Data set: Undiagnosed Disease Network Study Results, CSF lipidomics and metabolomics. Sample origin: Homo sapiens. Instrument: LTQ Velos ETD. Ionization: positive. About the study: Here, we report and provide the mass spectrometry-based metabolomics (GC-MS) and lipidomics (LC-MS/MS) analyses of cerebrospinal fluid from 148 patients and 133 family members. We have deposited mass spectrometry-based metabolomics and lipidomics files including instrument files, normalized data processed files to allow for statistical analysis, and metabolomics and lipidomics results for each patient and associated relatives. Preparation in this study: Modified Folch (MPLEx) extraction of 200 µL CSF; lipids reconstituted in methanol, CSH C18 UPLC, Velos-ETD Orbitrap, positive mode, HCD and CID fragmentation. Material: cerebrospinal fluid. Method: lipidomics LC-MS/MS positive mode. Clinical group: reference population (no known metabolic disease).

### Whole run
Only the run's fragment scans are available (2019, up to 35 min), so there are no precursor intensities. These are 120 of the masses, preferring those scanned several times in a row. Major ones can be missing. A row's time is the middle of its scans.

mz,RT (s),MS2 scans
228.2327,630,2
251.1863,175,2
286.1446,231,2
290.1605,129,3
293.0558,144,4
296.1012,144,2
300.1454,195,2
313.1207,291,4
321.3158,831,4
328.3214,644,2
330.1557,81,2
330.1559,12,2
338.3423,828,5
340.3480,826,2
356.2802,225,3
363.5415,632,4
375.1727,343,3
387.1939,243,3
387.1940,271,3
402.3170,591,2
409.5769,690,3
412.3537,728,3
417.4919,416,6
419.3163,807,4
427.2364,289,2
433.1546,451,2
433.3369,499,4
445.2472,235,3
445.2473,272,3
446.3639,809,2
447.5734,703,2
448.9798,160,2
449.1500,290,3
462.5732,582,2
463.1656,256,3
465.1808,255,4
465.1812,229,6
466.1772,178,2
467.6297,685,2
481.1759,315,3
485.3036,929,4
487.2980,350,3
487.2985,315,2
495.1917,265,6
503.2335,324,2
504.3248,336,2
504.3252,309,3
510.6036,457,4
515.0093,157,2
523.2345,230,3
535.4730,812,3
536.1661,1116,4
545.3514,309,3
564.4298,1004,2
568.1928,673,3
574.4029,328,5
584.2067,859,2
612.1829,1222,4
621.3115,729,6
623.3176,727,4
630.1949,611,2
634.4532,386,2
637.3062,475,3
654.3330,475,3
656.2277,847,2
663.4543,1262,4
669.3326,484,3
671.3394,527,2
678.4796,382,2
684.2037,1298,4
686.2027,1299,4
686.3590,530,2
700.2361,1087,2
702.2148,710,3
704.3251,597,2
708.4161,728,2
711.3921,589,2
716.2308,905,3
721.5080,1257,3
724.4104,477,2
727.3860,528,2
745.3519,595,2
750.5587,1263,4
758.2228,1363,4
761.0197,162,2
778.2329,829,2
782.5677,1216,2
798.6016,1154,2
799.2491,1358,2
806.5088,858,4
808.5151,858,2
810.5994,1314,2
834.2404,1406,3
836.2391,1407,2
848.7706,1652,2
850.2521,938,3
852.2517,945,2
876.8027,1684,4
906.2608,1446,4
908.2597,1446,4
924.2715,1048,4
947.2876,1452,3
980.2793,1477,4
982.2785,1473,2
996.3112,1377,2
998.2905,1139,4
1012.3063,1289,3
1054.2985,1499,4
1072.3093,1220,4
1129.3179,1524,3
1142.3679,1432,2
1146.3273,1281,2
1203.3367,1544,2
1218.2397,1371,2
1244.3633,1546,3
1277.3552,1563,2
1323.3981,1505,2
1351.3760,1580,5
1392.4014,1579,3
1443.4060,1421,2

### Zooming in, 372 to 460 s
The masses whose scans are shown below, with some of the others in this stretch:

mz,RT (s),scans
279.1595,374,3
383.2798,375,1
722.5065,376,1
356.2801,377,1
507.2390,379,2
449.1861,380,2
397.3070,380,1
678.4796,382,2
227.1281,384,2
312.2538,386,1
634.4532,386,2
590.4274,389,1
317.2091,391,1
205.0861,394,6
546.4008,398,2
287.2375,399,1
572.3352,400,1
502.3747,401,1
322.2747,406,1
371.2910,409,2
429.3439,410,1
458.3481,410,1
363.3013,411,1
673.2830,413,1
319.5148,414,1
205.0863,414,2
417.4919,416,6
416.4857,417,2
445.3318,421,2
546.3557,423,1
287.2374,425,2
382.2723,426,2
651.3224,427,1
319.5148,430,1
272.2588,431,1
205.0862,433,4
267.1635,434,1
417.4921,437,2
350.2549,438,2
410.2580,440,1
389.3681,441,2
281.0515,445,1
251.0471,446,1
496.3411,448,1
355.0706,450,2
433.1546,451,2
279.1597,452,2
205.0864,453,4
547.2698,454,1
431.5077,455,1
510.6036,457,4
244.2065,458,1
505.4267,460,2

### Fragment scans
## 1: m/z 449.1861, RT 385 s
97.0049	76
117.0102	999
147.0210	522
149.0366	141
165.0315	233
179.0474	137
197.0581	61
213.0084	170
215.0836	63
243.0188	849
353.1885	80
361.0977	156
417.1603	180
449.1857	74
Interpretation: Ion formula probably C20H35O7P2+.
Peak formulas, by exact mass:
- 449.1857: precursor
- 417.1603: C19H31O6P2+ loss of CH4O
- 361.0977: C15H23O6P2+ loss of C5H12O
- 353.1885: C19H30O4P+ loss of CH5O3P
- 243.0188: C6H13O6P2+
- 215.0836: C10H16O3P+
- 213.0084: C5H11O5P2+
- 179.0474: C6H12O4P+
- 165.0315: C5H10O4P+
- 149.0366: C5H10O3P+
- 147.0210: C5H8O3P+
- 97.0049: CH6O3P+

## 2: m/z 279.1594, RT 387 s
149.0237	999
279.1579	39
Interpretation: [M+H]+ of C16H22O4; a weak lead is Dibutyl phthalate, CCCCOC(=O)c1ccccc1C(=O)OCCCC or something close to it. Likely class: Benzene and substituted derivatives.
Peak formulas, by exact mass:
- 279.1579: precursor
- 149.0237: C8H5O3+
Possible structures for C16H22O4 [M+H]+ (probability):
- Dibutyl phthalate, CCCCOC(=O)c1ccccc1C(=O)OCCCC (0.36)
- Octyl hydrogen phthalate, CCCCCCCCOC(=O)c1ccccc1C(=O)O (0.05)
- Diisobutyl phthalate, CC(C)COC(=O)c1ccccc1C(=O)OCC(C)C (0.05)
- not listed (0.54)

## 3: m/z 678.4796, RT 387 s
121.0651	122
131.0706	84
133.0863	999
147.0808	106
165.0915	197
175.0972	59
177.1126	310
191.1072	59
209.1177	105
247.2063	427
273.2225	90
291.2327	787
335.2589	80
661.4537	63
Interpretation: [M+NH4]+ of C35H64O11; a weak lead is CCCCCCCCCc1ccc(OCCOCCOCCOCCOCCOCCOCCOCCOCCOCCO)cc1 or something close to it.
Peak formulas, by exact mass:
- 661.4537: C35H65O11+ loss of NH3
- 335.2589: C21H35O3+
- 291.2327: C19H31O2+
- 273.2225: C19H29O+
- 247.2063: C17H27O+
- 209.1177: C12H17O3+
- 191.1072: C12H15O2+
- 177.1126: C8H17O4+
- 175.0972: C8H15O4+
- 165.0915: C10H13O2+
- 147.0808: C10H11O+
- 133.0863: C6H13O3+
- 131.0706: C6H11O3+
- 121.0651: C8H9O+
Possible structures for C35H64O11 [M+NH4]+ (probability):
- CCCCCCCCCc1ccc(OCCOCCOCCOCCOCCOCCOCCOCCOCCOCCO)cc1 (0.34)
- CC(C)CC(C)CC(C)c1ccc(OCCOCCOCCOCCOCCOCCOCCOCCOCCOCCO)cc1 (0.06)
- CCC(C)CCC(CC)c1ccc(OCCOCCOCCOCCOCCOCCOCCOCCOCCOCCO)cc1 (0.06)
- CCCCCCC(C)(C)c1ccc(OCCOCCOCCOCCOCCOCCOCCOCCOCCOCCO)cc1 (0.04)
- CC(C)CCCCCCc1ccc(OCCOCCOCCOCCOCCOCCOCCOCCOCCOCCO)cc1 (0.03)
- not listed (0.47)

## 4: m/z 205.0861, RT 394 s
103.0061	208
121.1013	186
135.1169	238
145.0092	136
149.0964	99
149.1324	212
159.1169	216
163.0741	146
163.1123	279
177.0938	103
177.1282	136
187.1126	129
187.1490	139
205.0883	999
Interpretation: Ion formula probably C12H13O3+. This scan alone may not settle the call.

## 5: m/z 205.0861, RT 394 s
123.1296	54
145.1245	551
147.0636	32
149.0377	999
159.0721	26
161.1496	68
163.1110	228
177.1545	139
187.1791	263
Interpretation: Ion formula C12H13O3+; adduct and structure open. This scan alone may not settle the call. Some main peaks are unassigned, so the spectrum may be mixed.

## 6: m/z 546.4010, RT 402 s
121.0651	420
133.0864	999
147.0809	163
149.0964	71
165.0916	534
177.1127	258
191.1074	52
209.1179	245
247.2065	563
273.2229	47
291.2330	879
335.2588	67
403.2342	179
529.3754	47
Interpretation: [M+NH4]+ of C29H52O8; a weak lead is CCCCCCCCCc1ccc(OCCOCCOCCOCCOCCOCCOCCO)cc1 or something close to it.
Peak formulas, by exact mass:
- 529.3754: C29H53O8+ loss of NH3
- 403.2342: C20H35O8+
- 291.2330: C19H31O2+
- 273.2229: C19H29O+
- 247.2065: C17H27O+
- 209.1179: C12H17O3+
- 191.1074: C12H15O2+
- 165.0916: C10H13O2+
- 149.0964: C10H13O+
- 147.0809: C10H11O+
- 121.0651: C8H9O+
Possible structures for C29H52O8 [M+NH4]+ (probability):
- CCCCCCCCCc1ccc(OCCOCCOCCOCCOCCOCCOCCO)cc1 (0.21)
- CCCCCCC(C)(C)c1ccc(OCCOCCOCCOCCOCCOCCOCCO)cc1 (0.17)
- not listed (0.62)

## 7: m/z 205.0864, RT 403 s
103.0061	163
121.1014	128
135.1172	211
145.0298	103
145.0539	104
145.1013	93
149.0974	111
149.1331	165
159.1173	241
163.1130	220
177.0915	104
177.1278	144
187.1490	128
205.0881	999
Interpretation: Ion formula probably C12H13O3+. This scan alone may not settle the call.

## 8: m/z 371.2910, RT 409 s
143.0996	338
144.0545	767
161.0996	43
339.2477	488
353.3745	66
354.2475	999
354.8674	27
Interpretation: Ion formula C20H39N2O4+; adduct and structure open. This scan alone may not settle the call. Some main peaks are unassigned, so the spectrum may be mixed.

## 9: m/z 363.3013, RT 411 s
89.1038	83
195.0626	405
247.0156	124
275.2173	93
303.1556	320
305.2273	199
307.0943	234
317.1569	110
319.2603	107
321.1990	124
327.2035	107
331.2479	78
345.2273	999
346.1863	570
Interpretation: Ion formula probably C22H39N2O2+. This scan alone may not settle the call. Some main peaks are unassigned, so the spectrum may be mixed.

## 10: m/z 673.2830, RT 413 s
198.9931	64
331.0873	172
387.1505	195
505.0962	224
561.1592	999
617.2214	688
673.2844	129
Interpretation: Tentative formulas, best first: C33H46NaO13+, score 0.29. Mass differences fit C4H8 to 617.2214.

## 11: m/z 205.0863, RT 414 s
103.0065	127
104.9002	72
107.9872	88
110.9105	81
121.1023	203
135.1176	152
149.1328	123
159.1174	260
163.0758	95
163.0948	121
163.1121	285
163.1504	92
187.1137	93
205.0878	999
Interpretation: Ion formula probably C12H13O3+. This scan alone may not settle the call.

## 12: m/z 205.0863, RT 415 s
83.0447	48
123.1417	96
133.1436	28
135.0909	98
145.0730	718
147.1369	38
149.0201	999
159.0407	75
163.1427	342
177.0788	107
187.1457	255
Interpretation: Ion formula C12H13O3+; adduct and structure open. This scan alone may not settle the call. Some main peaks are unassigned, so the spectrum may be mixed.

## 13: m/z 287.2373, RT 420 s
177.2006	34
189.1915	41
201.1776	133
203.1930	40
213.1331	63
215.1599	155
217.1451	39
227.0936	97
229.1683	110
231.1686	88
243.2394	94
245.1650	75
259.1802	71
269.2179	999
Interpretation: Ion formula probably C20H31O+. This scan alone may not settle the call. Some main peaks are unassigned, so the spectrum may be mixed.

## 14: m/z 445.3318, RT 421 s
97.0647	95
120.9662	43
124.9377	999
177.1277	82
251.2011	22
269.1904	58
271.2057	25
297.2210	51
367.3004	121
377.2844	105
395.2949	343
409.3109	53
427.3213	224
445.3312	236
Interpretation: Likely formula C28H44O4 ([M+H]+, ion C28H45O4+).

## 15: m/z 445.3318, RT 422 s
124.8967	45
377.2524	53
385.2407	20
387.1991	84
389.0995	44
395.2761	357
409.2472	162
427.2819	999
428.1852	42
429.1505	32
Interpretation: Ion formula C28H45O4+; adduct and structure open. This scan alone may not settle the call. Some main peaks are unassigned, so the spectrum may be mixed.

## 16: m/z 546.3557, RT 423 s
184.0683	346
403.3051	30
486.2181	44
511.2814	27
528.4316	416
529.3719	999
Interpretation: Ion formula probably C28H53NO7P+. Some main peaks are unassigned, so the spectrum may be mixed.

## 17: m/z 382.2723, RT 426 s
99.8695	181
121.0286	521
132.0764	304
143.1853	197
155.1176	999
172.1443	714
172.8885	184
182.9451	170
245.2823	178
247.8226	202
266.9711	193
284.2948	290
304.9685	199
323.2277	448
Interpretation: Ion formula probably C18H41NO5P+.

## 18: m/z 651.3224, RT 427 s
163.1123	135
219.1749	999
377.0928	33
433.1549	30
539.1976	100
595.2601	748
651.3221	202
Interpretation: Tentative formulas, best first: C30H51O15+, score 0.85. If right, neutral C30H50O15, [M+H]+. Assuming C30H51O15+: assigned ions: 595.2601 C26H43O15+, 539.1976 C22H35O15+, 219.1749 C15H23O+, 163.1123 C11H15O+. Mass differences fit C4H8 to 595.2601.

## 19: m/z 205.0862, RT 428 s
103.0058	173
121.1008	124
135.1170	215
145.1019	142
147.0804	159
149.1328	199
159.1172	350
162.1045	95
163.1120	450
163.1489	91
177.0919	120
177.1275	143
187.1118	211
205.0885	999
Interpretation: Ion formula probably C12H13O3+. This scan alone may not settle the call.

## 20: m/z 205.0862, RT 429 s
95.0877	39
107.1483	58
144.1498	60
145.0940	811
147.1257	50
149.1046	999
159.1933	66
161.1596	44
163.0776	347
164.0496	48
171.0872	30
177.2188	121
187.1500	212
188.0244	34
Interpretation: Ion formula probably C12H13O3+. This scan alone may not settle the call. Some main peaks are unassigned, so the spectrum may be mixed.

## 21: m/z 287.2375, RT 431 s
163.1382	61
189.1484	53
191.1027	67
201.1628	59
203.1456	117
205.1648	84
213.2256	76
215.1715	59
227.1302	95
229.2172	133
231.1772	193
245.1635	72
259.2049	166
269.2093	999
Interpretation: Ion formula probably C20H31O+. This ion alone may not settle the call. Some main peaks are unassigned, so the spectrum may be mixed.

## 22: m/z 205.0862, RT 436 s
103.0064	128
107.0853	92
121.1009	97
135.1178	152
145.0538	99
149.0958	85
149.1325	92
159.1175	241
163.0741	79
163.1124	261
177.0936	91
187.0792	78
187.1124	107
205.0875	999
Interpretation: Ion formula probably C12H13O3+. This scan alone may not settle the call.

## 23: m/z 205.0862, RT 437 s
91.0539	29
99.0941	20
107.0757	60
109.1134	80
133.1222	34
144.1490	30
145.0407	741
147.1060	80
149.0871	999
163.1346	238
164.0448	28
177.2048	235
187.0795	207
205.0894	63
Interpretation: Ion formula probably C12H13O3+. This scan alone may not settle the call. Some main peaks are unassigned, so the spectrum may be mixed.

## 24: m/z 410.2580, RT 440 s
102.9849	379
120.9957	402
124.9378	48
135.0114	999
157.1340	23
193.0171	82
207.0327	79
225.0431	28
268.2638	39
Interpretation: Ion formula probably C19H40NO6S+.
Peak formulas, by exact mass:
- 207.0327: C7H11O5S+
- 193.0171: C6H9O5S+
- 135.0114: C4H7O3S+
- 120.9957: C3H5O3S+
- 102.9849: C3H3O2S+
Possible structures for C19H36O6S [M+NH4]+ (probability):
- CCCCCCCCCCCCOC(=O)CCS(=O)(=O)CCC(=O)OC (in silico) (0.15)
- not listed (0.85)

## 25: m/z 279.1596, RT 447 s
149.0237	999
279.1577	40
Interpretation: [M+H]+ of C16H22O4; a weak lead is Dibutyl phthalate, CCCCOC(=O)c1ccccc1C(=O)OCCCC or something close to it. Likely class: Benzene and substituted derivatives.
Peak formulas, by exact mass:
- 279.1577: precursor
- 149.0237: C8H5O3+

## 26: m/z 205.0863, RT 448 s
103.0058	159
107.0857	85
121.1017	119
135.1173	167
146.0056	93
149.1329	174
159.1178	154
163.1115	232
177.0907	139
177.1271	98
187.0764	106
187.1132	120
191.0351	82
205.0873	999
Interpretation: Ion formula probably C12H13O3+. This scan alone may not settle the call.

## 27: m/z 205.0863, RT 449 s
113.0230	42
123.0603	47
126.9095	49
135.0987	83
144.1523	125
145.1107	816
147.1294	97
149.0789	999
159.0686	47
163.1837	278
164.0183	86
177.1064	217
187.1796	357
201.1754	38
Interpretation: Ion formula C12H13O3+; adduct and structure open. This scan alone may not settle the call. Some main peaks are unassigned, so the spectrum may be mixed.

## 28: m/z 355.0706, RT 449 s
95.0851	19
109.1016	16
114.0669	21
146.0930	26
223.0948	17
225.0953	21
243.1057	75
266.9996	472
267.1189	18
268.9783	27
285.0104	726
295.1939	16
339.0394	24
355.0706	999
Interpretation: Reads as siloxane background ion.

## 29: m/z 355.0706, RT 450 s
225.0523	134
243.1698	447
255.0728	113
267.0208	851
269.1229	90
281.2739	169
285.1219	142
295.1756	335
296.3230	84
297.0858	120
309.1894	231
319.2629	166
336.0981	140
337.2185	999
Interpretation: Reads as siloxane background ion. This scan alone may not settle the call.

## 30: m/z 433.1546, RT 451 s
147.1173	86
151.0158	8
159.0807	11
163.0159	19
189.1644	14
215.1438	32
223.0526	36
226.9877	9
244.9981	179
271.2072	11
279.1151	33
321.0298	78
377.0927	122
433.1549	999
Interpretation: Tentative formulas, best first: C19H31O7P2+, score 0.43; C24H27NaO4P+, score 0.12. Mass differences fit C4H8 to 377.0927. Fragments with one fitting formula: 147.1173 C11H15+.

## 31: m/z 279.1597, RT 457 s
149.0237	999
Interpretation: [M+H]+ of C16H22O4; a weak lead is Dibutyl phthalate, CCCCOC(=O)c1ccccc1C(=O)OCCCC or something close to it. Likely class: Benzene and substituted derivatives.
Peak formulas, by exact mass:
- 149.0237: C8H5O3+

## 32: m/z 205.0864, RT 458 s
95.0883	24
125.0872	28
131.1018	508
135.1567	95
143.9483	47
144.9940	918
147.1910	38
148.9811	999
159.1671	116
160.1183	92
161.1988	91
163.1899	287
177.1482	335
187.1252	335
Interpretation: Ion formula probably C12H13O3+. This scan alone may not settle the call. Some main peaks are unassigned, so the spectrum may be mixed.

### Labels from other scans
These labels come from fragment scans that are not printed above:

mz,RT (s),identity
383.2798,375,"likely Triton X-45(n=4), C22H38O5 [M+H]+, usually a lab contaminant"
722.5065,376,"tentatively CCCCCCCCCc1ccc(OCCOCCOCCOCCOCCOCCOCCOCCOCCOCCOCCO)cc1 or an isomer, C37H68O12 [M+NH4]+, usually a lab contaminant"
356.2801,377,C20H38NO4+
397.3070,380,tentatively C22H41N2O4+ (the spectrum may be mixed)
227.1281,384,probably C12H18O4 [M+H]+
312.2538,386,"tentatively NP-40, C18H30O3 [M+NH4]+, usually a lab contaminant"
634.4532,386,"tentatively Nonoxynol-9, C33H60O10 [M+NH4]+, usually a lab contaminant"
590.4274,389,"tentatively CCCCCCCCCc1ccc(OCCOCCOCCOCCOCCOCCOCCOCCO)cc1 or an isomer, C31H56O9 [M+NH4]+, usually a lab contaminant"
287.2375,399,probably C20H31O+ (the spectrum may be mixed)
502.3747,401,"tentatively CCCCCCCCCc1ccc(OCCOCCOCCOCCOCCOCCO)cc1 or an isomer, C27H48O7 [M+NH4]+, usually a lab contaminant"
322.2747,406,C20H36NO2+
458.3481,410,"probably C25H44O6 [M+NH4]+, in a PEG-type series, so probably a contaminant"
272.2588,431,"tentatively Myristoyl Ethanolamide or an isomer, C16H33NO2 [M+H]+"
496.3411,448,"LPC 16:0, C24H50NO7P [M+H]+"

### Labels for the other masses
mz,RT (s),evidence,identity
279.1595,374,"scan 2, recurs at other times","tentatively Dibutyl phthalate or an isomer, C16H22O4 [M+H]+, usually a lab contaminant (perhaps background, or a peak's tail)"
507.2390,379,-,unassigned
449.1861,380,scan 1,tentatively C20H35O7P2+
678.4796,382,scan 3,"tentatively CCCCCCCCCc1ccc(OCCOCCOCCOCCOCCOCCOCCOCCOCCOCCO)cc1 or an isomer, C35H64O11 [M+NH4]+, usually a lab contaminant"
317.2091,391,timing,"probably [M+Na]+ of the molecule that gives 312.2538 (tentatively NP-40), usually a lab contaminant"
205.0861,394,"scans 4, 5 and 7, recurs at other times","tentatively C12H13O3+ (perhaps background, or a peak's tail)"
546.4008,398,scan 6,"tentatively CCCCCCCCCc1ccc(OCCOCCOCCOCCOCCOCCOCCO)cc1 or an isomer, C29H52O8 [M+NH4]+, usually a lab contaminant"
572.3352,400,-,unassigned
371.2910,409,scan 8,probably C20H39N2O4+ (the spectrum may be mixed)
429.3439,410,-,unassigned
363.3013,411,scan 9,tentatively C22H39N2O2+ (the spectrum may be mixed)
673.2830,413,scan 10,unassigned
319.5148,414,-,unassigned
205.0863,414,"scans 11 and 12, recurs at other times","tentatively C12H13O3+ (perhaps background, or a peak's tail)"
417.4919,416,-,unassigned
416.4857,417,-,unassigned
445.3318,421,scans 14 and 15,probably C28H44O4 [M+H]+
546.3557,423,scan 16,tentatively C28H53NO7P+ (the spectrum may be mixed)
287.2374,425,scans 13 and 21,tentatively C20H31O+ (the spectrum may be mixed)
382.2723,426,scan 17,tentatively C18H41NO5P+
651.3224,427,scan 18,unassigned
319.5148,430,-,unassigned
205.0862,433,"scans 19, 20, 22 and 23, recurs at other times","tentatively C12H13O3+ (perhaps background, or a peak's tail)"
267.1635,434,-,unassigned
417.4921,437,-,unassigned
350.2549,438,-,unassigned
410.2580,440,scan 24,tentatively C19H40NO6S+
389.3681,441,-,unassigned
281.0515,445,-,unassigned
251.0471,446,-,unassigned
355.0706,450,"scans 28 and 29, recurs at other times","probably a siloxane background ion (perhaps background, or a peak's tail)"
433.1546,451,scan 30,unassigned
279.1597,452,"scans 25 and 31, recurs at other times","tentatively Dibutyl phthalate or an isomer, C16H22O4 [M+H]+, usually a lab contaminant (perhaps background, or a peak's tail)"
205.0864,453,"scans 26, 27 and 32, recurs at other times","tentatively C12H13O3+ (perhaps background, or a peak's tail)"
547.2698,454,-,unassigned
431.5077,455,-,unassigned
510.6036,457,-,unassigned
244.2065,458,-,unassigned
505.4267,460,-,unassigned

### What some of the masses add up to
- At 386 s, 2 masses probably come from one molecule, tentatively NP-40 (C18H30O3), usually a lab contaminant: 312.2538 [M+NH4]+ and 317.2091 [M+Na]+.